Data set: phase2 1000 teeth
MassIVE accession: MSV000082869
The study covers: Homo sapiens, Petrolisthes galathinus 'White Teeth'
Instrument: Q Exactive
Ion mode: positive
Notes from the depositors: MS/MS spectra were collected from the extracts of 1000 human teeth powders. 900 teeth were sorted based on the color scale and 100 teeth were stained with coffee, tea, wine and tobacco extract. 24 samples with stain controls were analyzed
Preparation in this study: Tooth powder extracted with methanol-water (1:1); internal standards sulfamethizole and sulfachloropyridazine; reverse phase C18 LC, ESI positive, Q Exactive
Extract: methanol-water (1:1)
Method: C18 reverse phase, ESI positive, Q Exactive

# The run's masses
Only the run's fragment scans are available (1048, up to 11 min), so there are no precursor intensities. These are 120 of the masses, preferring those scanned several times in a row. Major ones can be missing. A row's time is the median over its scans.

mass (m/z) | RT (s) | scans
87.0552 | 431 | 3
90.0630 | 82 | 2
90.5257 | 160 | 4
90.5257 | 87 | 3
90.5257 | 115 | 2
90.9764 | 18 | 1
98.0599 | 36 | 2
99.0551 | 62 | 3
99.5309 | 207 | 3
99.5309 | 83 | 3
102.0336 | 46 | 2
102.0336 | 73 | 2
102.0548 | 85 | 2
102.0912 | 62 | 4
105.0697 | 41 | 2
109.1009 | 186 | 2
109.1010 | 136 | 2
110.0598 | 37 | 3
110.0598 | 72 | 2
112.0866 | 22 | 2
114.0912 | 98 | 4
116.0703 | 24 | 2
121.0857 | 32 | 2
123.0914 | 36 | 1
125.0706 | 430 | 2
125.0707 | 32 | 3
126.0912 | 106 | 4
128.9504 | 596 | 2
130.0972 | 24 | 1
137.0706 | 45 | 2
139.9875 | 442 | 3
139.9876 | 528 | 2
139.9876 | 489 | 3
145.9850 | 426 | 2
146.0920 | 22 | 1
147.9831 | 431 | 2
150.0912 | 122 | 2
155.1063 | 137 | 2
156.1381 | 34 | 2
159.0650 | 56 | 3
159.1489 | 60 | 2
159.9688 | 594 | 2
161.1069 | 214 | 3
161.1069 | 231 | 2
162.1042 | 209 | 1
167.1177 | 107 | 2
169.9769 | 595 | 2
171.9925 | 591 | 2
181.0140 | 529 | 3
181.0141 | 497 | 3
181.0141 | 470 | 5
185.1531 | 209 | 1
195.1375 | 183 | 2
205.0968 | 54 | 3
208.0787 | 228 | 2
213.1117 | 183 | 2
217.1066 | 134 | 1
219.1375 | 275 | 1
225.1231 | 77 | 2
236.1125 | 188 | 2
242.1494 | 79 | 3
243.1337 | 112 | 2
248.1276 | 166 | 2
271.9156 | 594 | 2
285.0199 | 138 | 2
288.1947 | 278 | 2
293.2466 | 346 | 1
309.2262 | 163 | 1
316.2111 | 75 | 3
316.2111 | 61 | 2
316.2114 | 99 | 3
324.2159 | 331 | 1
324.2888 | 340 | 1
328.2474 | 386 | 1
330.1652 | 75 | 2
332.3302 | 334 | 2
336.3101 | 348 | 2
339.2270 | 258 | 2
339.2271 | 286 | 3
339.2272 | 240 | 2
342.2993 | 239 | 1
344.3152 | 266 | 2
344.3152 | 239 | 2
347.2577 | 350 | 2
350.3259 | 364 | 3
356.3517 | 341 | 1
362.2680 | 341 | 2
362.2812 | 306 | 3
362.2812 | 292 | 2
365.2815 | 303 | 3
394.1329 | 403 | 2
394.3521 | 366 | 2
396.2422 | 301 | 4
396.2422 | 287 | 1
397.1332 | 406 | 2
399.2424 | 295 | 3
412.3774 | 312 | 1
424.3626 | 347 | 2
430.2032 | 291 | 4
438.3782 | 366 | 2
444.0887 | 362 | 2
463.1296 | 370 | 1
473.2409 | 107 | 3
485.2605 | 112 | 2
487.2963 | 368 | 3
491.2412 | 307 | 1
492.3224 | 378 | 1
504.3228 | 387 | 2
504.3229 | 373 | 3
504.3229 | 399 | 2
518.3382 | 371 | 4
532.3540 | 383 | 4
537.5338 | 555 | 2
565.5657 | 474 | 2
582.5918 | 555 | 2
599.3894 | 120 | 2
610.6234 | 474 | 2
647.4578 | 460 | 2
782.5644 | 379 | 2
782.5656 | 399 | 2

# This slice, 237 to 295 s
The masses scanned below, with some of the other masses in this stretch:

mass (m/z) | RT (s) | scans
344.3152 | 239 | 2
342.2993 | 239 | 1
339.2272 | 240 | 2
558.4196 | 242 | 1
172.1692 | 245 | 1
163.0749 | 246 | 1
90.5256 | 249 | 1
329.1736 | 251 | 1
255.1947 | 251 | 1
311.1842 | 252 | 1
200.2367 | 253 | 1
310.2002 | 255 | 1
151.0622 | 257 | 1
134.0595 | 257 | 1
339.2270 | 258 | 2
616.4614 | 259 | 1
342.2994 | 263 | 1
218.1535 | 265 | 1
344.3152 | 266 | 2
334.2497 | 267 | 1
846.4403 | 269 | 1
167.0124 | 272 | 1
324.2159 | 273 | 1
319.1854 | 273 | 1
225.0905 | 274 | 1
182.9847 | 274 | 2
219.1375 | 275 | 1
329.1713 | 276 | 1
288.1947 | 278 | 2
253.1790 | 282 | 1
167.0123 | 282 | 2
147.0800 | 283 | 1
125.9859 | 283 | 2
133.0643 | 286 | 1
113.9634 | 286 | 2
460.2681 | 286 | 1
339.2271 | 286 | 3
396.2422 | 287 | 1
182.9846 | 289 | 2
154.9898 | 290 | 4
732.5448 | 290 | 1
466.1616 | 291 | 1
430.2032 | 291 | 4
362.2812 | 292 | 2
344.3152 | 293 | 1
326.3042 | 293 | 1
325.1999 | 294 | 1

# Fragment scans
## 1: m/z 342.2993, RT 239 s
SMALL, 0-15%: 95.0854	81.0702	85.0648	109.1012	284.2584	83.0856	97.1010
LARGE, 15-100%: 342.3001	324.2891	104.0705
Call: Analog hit: a known compound | CCCCCCCCCCCCCCCC(=O)NCC(C)O | [M+H]+ | delta +27.9949 | +CO. So [M+H]+ of C20H39NO3. The formula is firmer than the structure.
Peaks:
81.0702: C6H9+
83.0856: C6H11+
95.0854: C7H11+
97.1010: C7H13+
104.0705: C4H10NO2+
109.1012: C8H13+
324.2891: C20H38NO2+
342.3001: C20H40NO3+ (precursor)

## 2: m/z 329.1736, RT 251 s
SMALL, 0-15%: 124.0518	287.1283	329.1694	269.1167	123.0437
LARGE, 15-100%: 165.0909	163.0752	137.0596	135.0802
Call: Composition C20H25O4+; not identified further.
Peaks:
123.0437: C7H7O2+
124.0518: C7H8O2+•
135.0802: C9H11O+
137.0596: C8H9O2+
163.0752: C10H11O2+
165.0909: C10H13O2+
269.1167: C17H17O3+
287.1283: C17H19O4+

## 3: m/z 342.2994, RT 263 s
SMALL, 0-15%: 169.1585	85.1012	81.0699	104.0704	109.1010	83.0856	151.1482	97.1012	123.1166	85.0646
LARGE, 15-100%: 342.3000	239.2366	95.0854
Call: Level 3: related to the [M+H]+ ion of N-palmitoylglycine, CCCCCCCCCCCCCCCC(=O)NCC(=O)O, with +C2H4 (+28.0313 Da). Ion C20H40NO3+, neutral C20H39NO3. The formula is firmer than the structure.
Peaks:
81.0699: C6H9+
83.0856: C6H11+
85.0646: C5H9O+
85.1012: C6H13+
95.0854: C7H11+
97.1012: C7H13+
104.0704: C4H10NO2+
109.1010: C8H13+
123.1166: C9H15+
151.1482: C11H19+
239.2366: C16H31O+
342.3000: C20H40NO3+ (precursor)

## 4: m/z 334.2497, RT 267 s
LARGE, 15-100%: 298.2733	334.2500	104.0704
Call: Ion formula probably C19H37KNO+. Another ion of the same compound would help confirm this. Some main peaks are unassigned, so the spectrum may be mixed.

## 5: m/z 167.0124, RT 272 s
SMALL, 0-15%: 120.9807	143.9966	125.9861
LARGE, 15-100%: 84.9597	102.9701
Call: Likely inorganic or metal-containing ion.

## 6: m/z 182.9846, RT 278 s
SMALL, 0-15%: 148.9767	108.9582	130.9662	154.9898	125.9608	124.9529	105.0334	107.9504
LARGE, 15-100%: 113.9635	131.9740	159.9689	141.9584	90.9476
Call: Likely iron adduct ion: FeC5H7N2O2+.

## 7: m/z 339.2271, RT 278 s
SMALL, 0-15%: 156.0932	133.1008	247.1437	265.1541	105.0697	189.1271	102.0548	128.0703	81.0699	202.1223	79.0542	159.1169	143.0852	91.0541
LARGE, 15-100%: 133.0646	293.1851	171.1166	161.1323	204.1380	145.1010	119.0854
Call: Ion formula probably C18H31N2O4+.
Peaks:
79.0542: C6H7+
81.0699: C6H9+
102.0548: C4H8NO2+
105.0697: C8H9+
119.0854: C9H11+
128.0703: C6H10NO2+
133.0646: C9H9O+
133.1008: C10H13+
145.1010: C11H13+
156.0932: C12H12+•
161.1323: C12H17+
171.1166: C13H15+
189.1271: C13H17O+
204.1380: C13H18NO+
265.1541: C14H21N2O3+
293.1851: C16H25N2O3+

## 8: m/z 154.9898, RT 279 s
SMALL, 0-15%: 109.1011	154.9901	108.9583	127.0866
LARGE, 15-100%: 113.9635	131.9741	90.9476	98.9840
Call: Likely inorganic or metal-containing ion.

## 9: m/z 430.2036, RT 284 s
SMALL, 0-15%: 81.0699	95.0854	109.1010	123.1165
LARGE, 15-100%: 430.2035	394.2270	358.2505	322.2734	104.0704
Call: Losses from the precursor: HCl to 394.2270. By mass alone: 109.1010 C8H13+, 104.0704 C4H10NO2+, 95.0854 C7H11+, 81.0699 C6H9+. No confident formula. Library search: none.

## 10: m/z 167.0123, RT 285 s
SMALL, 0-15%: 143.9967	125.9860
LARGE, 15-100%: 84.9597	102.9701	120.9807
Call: Likely inorganic or metal-containing ion.

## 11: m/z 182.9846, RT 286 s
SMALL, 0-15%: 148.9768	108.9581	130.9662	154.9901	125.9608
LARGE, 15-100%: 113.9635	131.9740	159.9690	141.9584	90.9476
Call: Likely iron adduct ion: FeC5H7N2O2+.

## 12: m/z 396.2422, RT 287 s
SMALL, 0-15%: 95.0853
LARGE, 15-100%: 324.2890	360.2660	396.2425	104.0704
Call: Losses from the precursor: HCl to 360.2660. By mass alone: 104.0704 C4H10NO2+. No confident formula. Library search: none.

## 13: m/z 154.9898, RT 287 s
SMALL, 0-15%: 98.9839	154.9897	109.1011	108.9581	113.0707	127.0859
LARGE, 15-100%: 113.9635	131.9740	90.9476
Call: Likely inorganic or metal-containing ion.

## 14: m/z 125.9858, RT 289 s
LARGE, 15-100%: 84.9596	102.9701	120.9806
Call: Likely calcium adduct ion: CaC3H4NO2+.

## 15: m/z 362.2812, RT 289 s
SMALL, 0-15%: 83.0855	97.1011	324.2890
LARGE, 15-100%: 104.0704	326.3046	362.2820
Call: Losses from the precursor: HCl to 326.3046. By mass alone: 104.0704 C4H10NO2+. No confident formula. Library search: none.

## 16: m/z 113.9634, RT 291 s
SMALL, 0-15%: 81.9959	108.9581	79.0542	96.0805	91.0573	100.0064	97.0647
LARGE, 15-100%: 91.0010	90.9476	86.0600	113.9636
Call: No confident formula. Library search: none.

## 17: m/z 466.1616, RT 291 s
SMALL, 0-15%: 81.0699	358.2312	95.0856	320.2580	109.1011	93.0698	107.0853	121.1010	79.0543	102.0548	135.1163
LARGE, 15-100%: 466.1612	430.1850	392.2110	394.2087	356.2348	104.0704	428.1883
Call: Losses from the precursor: HCl to 430.1850. By mass alone: 135.1163 C10H15+, 121.1010 C9H13+, 109.1011 C8H13+, 107.0853 C8H11+, 104.0704 C4H10NO2+, 102.0548 C4H8NO2+, 95.0856 C7H11+, 93.0698 C7H9+, 81.0699 C6H9+, 79.0543 C6H7+. No confident formula. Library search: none.

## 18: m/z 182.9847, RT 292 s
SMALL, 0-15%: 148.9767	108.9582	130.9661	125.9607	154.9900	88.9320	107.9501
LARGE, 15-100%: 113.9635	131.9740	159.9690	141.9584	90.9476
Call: Likely iron adduct ion: FeC5H7N2O2+.

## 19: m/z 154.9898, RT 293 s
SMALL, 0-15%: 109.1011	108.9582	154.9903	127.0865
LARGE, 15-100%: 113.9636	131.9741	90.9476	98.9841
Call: Likely inorganic or metal-containing ion.

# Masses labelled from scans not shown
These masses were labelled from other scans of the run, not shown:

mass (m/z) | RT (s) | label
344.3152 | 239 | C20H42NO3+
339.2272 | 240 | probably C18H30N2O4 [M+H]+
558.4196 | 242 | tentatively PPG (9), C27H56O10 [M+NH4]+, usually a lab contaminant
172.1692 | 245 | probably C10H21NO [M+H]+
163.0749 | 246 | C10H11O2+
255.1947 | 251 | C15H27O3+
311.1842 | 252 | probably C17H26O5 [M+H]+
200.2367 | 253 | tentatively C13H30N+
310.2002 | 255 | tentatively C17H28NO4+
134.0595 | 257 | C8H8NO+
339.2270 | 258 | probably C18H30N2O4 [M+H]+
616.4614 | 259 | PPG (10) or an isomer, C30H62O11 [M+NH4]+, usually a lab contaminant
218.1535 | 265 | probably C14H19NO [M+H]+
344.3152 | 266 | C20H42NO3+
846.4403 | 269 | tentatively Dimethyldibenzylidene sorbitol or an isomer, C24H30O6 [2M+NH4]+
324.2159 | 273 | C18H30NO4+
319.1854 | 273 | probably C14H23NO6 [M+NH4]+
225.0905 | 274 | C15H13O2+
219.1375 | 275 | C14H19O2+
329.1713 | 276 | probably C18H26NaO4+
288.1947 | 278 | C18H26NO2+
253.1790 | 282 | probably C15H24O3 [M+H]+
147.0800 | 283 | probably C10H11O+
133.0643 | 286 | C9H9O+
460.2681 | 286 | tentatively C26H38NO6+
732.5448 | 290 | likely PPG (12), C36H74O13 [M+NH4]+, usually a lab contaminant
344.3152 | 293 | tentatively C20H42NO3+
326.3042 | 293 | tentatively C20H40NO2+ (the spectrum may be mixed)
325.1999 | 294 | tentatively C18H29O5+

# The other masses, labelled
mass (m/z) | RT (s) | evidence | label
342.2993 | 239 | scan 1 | probably C20H39NO3 [M+H]+
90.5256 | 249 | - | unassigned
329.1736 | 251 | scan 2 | C20H25O4+
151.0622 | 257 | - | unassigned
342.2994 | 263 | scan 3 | probably C20H39NO3 [M+H]+
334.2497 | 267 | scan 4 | tentatively C19H37KNO+ (the spectrum may be mixed)
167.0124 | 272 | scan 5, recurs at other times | probably an inorganic or metal-containing ion (perhaps background, or a peak's tail)
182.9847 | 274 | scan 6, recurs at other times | probably an iron adduct ion (perhaps background, or a peak's tail)
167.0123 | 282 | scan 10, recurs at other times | probably an inorganic or metal-containing ion (perhaps background, or a peak's tail)
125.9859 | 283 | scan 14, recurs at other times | probably a calcium adduct ion (perhaps background, or a peak's tail)
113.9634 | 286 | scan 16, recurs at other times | unassigned (perhaps background, or a peak's tail)
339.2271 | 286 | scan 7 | tentatively C18H31N2O4+
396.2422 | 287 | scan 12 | unassigned
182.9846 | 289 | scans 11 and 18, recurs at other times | probably an iron adduct ion (perhaps background, or a peak's tail)
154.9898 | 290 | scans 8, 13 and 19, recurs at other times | probably an inorganic or metal-containing ion (perhaps background, or a peak's tail)
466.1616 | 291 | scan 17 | unassigned
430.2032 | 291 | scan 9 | unassigned
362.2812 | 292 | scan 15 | unassigned